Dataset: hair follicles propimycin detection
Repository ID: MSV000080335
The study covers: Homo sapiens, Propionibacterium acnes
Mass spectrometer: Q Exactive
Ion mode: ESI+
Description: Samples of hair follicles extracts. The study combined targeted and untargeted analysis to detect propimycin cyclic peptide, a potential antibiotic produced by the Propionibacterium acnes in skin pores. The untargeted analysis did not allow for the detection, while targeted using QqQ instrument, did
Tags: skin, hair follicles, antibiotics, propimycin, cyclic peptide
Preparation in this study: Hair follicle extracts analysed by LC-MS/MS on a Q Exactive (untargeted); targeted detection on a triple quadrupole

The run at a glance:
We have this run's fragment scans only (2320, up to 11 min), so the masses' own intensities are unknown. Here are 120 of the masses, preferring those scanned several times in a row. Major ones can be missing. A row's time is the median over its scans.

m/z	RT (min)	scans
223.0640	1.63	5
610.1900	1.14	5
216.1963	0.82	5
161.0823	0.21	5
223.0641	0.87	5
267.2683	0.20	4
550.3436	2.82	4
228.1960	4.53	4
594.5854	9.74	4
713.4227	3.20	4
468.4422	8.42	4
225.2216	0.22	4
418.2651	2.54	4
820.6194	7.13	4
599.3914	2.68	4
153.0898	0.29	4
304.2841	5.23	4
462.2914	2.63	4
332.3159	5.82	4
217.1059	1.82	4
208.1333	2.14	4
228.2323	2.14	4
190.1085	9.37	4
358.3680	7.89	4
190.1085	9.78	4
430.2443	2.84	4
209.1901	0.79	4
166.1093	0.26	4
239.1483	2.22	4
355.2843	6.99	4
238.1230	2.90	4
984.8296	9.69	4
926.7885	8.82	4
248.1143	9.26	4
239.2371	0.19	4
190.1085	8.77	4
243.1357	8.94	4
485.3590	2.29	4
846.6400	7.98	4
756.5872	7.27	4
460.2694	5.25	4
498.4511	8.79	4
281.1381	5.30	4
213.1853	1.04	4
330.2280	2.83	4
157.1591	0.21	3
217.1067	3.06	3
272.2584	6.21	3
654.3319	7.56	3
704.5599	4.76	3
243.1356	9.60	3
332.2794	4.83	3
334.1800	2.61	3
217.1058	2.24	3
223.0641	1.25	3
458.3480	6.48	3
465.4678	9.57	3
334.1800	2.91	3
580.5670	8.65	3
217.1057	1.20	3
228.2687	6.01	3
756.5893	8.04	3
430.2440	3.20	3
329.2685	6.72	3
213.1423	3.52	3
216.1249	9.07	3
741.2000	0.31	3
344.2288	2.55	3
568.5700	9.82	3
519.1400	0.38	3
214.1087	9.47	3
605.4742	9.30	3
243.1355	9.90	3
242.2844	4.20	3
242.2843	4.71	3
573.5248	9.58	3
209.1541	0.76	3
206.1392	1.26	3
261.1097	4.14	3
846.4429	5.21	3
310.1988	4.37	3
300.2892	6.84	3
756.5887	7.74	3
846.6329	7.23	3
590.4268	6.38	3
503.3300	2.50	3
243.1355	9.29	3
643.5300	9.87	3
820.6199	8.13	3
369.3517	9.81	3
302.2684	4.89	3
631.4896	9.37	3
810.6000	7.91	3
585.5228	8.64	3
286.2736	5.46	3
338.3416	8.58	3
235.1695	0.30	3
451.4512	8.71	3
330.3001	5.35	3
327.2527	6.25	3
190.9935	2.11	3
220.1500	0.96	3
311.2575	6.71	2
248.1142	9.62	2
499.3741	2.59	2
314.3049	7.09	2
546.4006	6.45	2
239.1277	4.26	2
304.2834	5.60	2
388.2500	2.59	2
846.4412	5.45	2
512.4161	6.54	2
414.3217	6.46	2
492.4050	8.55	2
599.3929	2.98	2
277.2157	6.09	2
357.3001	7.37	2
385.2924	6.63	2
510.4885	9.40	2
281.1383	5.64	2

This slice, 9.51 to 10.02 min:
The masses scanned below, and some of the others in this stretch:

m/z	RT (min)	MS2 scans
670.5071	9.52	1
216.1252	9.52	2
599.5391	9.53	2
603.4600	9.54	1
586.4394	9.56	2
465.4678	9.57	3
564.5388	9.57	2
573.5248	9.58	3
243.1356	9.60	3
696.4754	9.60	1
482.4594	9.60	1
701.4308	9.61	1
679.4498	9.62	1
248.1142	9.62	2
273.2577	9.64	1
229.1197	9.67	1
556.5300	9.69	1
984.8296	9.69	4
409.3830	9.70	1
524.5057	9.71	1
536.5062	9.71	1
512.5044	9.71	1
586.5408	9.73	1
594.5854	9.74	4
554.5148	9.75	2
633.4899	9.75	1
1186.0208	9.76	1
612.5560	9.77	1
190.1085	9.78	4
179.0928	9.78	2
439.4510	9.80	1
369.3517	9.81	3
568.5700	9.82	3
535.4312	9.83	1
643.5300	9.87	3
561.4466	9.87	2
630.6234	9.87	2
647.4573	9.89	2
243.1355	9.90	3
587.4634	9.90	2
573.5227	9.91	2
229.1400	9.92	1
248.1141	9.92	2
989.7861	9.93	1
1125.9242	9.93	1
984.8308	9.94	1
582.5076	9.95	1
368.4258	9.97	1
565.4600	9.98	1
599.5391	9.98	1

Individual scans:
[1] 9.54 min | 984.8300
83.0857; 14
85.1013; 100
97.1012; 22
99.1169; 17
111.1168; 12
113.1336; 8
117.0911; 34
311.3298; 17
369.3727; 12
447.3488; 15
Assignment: Ion C54H114NO13+, likely [M+NH4]+ of C54H110O13; structure open. Confidence 0.81.
Structure candidates for C54H110O13 [M+NH4]+, most likely first: CCCCCCCCCCCCCCCCCCOCC(C)OCC(C)OCC(C)OCC(C)OCC(C)OCC(C)OCC(C)OCC(C)OCC(C)OCC(C)OCC(C)OCC(C)O (in silico) (0.16); not listed (0.84)
Peak formulas, by exact mass: 83.0857: C6H11+; 85.1013: C6H13+; 97.1012: C7H13+; 99.1169: C7H15+; 111.1168: C8H15+; 117.0911: C6H13O2+; 311.3298: C21H43O+; 369.3727: C24H49O2+; 447.3488: C28H47O4+

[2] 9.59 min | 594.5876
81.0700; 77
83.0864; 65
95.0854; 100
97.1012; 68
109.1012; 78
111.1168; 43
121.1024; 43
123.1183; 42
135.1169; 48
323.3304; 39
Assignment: Fragments with one fitting formula: 135.1169 C10H15+, 111.1168 C8H15+, 109.1012 C8H13+, 97.1012 C7H13+, 95.0854 C7H11+, 83.0864 C6H11+, 81.0700 C6H9+.

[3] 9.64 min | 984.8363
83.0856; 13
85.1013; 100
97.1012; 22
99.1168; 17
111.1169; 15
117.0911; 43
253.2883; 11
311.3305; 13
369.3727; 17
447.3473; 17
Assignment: Ion C54H114NO13+, likely [M+NH4]+ of C54H110O13; structure open. Confidence 0.81.
Structure candidates for C54H110O13 [M+NH4]+, most likely first: CCCCCCCCCCCCCCCCCCOCC(C)OCC(C)OCC(C)OCC(C)OCC(C)OCC(C)OCC(C)OCC(C)OCC(C)OCC(C)OCC(C)OCC(C)O (in silico) (0.16); not listed (0.84)
Peak formulas, by exact mass: 83.0856: C6H11+; 85.1013: C6H13+; 97.1012: C7H13+; 99.1168: C7H15+; 111.1169: C8H15+; 117.0911: C6H13O2+; 253.2883: C18H37+; 311.3305: C21H43O+; 369.3727: C24H49O2+; 447.3473: C28H47O4+

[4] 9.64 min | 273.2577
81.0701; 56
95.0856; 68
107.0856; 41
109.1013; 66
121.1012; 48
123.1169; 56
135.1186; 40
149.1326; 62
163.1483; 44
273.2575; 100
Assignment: Ion formula C20H33+; adduct and structure open. Confidence 1.00.
Peak formulas, by exact mass: 81.0701: C6H9+; 95.0856: C7H11+; 107.0856: C8H11+; 109.1013: C8H13+; 121.1012: C9H13+; 123.1169: C9H15+; 149.1326: C11H17+; 163.1483: C12H19+; 273.2575: precursor

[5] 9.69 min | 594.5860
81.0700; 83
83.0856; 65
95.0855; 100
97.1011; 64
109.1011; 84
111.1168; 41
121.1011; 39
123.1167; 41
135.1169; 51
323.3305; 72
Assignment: Ion formula probably C38H76NO3+. This scan alone may not settle the call. Confidence 0.67.
Peak formulas, by exact mass: 81.0700: C6H9+; 83.0856: C6H11+; 95.0855: C7H11+; 97.1011: C7H13+; 109.1011: C8H13+; 111.1168: C8H15+; 121.1011: C9H13+; 123.1167: C9H15+; 135.1169: C10H15+; 323.3305: C22H43O+

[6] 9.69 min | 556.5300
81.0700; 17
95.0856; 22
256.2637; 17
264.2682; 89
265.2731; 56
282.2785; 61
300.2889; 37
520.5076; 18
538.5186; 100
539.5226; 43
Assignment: Ion formula C34H70NO4+; adduct and structure open. Confidence 1.00.
Peak formulas, by exact mass: 81.0700: C6H9+; 95.0856: C7H11+; 256.2637: C16H34NO+; 264.2682: C18H34N+; 282.2785: C18H36NO+; 300.2889: C18H38NO2+; 520.5076: C34H66NO2+ (2 H2O lost); 538.5186: C34H68NO3+ (H2O lost)

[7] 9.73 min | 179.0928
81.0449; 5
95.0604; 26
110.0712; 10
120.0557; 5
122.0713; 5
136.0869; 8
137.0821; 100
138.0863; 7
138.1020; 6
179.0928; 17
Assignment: Ion C8H11N4O+, likely [M+H]+ of C8H10N4O; structure open. Confidence 0.84.
Peak formulas, by exact mass: 81.0449: C4H5N2+ (C4H6N2O lost); 95.0604: C5H7N2+ (C3H4N2O lost); 110.0712: C5H8N3+ (C3H3NO lost); 120.0557: C6H6N3+ (C2H5NO lost); 122.0713: C6H8N3+ (C2H3NO lost); 136.0869: C7H10N3+ (HNCO lost); 137.0821: C6H9N4+ (C2H2O lost); 179.0928: precursor

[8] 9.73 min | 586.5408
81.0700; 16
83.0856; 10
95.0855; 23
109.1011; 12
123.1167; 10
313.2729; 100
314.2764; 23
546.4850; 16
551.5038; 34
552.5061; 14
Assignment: [M+NH4]+ of DG 16:0_16:0, C35H68O5 (rule-based lipid annotation).
Peak formulas, by exact mass: 81.0700: C6H9+; 83.0856: C6H11+; 95.0855: C7H11+; 109.1011: C8H13+; 123.1167: C9H15+; 313.2729: C19H37O3+; 551.5038: C35H67O4+ (H2O + NH3 lost)

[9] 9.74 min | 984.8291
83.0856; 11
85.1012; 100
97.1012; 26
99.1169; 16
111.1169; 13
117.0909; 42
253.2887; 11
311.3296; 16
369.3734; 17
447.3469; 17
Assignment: Ion C54H114NO13+, likely [M+NH4]+ of C54H110O13; structure open. Confidence 0.82.
Structure candidates for C54H110O13 [M+NH4]+, most likely first: CCCCCCCCCCCCCCCCCCOCC(C)OCC(C)OCC(C)OCC(C)OCC(C)OCC(C)OCC(C)OCC(C)OCC(C)OCC(C)OCC(C)OCC(C)O (in silico) (0.16); not listed (0.84)
Peak formulas, by exact mass: 83.0856: C6H11+; 85.1012: C6H13+; 97.1012: C7H13+; 99.1169: C7H15+; 111.1169: C8H15+; 117.0909: C6H13O2+; 253.2887: C18H37+; 311.3296: C21H43O+; 369.3734: C24H49O2+; 447.3469: C28H47O4+

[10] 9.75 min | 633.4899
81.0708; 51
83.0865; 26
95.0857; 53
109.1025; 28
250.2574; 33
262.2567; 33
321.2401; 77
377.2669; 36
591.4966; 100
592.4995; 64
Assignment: Ion formula probably C37H70KO5+. This ion alone may not settle the call.

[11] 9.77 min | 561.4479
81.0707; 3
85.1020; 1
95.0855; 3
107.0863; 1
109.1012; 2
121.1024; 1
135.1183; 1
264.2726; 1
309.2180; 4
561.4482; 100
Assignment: Ion formula probably C33H62NaO5+. Confidence 0.86.
Peak formulas, by exact mass: 81.0707: C6H9+; 85.1020: C6H13+; 95.0855: C7H11+; 107.0863: C8H11+; 109.1012: C8H13+; 561.4482: precursor

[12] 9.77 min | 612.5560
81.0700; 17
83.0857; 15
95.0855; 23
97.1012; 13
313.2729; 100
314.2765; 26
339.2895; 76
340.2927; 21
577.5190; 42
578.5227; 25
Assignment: DG 16:0_18:1, C37H70O5, [M+NH4]+; diacylglycerol by its class-specific fragments.
Peak formulas, by exact mass: 81.0700: C6H9+; 83.0857: C6H11+; 95.0855: C7H11+; 97.1012: C7H13+; 313.2729: C19H37O3+; 339.2895: C21H39O3+; 577.5190: C37H69O4+ (H2O + NH3 lost)

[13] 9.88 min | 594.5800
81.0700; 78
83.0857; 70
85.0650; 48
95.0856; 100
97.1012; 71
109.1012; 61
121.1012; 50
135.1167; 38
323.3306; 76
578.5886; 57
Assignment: C38H76NO3+ fits the precursor's mass; [M+H]+ of C38H75NO3. Structure not assigned.
Peak formulas, by exact mass: 81.0700: C6H9+; 83.0857: C6H11+; 85.0650: C5H9O+; 95.0856: C7H11+; 97.1012: C7H13+; 109.1012: C8H13+; 121.1012: C9H13+; 135.1167: C10H15+; 323.3306: C22H43O+

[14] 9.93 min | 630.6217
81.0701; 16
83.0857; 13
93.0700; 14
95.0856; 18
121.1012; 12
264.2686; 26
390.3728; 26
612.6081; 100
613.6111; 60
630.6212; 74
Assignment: Fragments with one fitting formula: 121.1012 C9H13+, 95.0856 C7H11+, 93.0700 C7H9+, 83.0857 C6H11+, 81.0701 C6H9+.

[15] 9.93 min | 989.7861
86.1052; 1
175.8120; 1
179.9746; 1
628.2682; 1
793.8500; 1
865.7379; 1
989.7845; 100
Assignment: Ion formula probably C54H110NaO13+. This ion alone may not settle the call.

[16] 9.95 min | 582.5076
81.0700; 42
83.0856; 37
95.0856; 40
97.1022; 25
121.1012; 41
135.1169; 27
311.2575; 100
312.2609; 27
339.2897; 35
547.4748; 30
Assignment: Ion formula C35H68NO5+; adduct and structure open. Confidence 1.00.
Peak formulas, by exact mass: 81.0700: C6H9+; 83.0856: C6H11+; 95.0856: C7H11+; 121.1012: C9H13+; 135.1169: C10H15+; 311.2575: C19H35O3+; 339.2897: C21H39O3+; 547.4748: C35H63O4+ (H2O + NH3 lost)

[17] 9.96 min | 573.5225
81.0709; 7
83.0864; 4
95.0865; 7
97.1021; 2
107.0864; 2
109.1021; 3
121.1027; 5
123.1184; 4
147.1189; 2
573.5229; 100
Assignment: Fragments with one fitting formula: 109.1021 C8H13+, 107.0864 C8H11+, 97.1021 C7H13+, 95.0865 C7H11+, 83.0864 C6H11+, 81.0709 C6H9+.

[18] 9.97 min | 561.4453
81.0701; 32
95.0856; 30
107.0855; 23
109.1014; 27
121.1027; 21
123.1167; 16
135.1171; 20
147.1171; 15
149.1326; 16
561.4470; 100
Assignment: Ion formula probably C33H62NaO5+.
Peak formulas, by exact mass: 81.0701: C6H9+; 95.0856: C7H11+; 107.0855: C8H11+; 109.1014: C8H13+; 123.1167: C9H15+; 135.1171: C10H15+; 147.1171: C11H15+; 149.1326: C11H17+; 561.4470: precursor

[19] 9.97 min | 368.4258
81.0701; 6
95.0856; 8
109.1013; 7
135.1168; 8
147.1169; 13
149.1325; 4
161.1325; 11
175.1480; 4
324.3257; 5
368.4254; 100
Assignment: Fragments with one fitting formula: 161.1325 C12H17+, 149.1325 C11H17+, 147.1169 C11H15+, 135.1168 C10H15+, 109.1013 C8H13+, 95.0856 C7H11+, 81.0701 C6H9+. Ranked ion formulas (unconfirmed): C25H54N+, score 0.53.

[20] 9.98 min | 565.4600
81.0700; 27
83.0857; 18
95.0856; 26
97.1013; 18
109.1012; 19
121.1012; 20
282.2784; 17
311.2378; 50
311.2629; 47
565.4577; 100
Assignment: Ion formula probably C36H62NaO3+. This ion alone may not settle the call. Confidence 0.51.
Peak formulas, by exact mass: 81.0700: C6H9+; 83.0857: C6H11+; 95.0856: C7H11+; 97.1013: C7H13+; 109.1012: C8H13+; 121.1012: C9H13+; 311.2378: C22H31O+; 565.4577: precursor

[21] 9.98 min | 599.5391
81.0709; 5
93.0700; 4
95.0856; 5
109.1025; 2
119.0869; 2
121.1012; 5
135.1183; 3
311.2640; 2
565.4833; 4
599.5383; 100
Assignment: Ranked ion formulas (unconfirmed): C40H71O3+, score 0.51. If right, neutral C40H70O3, [M+H]+. If C40H71O3+: assigned product ions: 121.1012 C9H13+, 95.0856 C7H11+, 93.0700 C7H9+, 81.0709 C6H9+.

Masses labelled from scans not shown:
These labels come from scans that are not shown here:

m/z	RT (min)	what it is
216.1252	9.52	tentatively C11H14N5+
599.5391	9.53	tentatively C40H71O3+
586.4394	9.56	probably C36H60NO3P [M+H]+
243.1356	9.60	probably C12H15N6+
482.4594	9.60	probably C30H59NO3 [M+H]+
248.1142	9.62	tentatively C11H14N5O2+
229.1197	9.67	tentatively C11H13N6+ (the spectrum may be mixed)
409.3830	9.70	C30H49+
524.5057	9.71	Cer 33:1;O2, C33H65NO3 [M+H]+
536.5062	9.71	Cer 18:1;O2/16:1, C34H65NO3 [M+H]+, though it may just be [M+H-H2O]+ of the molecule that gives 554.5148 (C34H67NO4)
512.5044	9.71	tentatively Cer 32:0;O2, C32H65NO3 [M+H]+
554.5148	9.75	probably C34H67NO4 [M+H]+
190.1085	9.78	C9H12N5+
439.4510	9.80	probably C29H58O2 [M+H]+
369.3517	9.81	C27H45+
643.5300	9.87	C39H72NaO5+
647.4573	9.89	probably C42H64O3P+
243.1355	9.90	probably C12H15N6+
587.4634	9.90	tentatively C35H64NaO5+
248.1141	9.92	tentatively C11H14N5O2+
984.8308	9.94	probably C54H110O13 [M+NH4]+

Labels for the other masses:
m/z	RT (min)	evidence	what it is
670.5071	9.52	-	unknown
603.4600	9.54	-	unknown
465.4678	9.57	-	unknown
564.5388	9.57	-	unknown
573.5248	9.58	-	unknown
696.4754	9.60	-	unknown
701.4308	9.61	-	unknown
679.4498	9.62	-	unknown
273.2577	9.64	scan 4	C20H33+
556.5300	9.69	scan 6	C34H70NO4+
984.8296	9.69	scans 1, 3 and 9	probably C54H110O13 [M+NH4]+
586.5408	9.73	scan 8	DG 16:0_16:0, C35H68O5 [M+NH4]+
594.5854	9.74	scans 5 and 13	probably C38H75NO3 [M+H]+
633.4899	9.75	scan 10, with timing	probably [M+K]+ of the molecule that gives 612.5560 (DG 16:0_18:1)
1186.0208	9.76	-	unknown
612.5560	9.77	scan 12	DG 16:0_18:1, C37H70O5 [M+NH4]+
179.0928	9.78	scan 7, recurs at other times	probably C8H10N4O [M+H]+ (perhaps background, or a peak's tail)
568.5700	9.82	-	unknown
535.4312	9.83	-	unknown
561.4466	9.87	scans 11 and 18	tentatively C33H62NaO5+
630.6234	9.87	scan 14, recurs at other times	unknown (perhaps background, or a peak's tail)
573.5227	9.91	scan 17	unknown
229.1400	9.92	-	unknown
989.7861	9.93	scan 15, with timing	probably [M+Na]+ of the molecule that gives 984.8308 (C54H110O13)
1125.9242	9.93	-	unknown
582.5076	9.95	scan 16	C35H68NO5+
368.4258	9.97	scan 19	unknown
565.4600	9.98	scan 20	tentatively C36H62NaO3+
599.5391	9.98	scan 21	unknown

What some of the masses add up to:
- At 9.77 min, 2 masses probably come from one molecule, DG 16:0_18:1 (C37H70O5): 612.5560 [M+NH4]+ and 633.4899 [M+K]+.
- At 9.94 min, 2 masses probably come from one molecule, C54H110O13: 984.8308 [M+NH4]+ and 989.7861 [M+Na]+.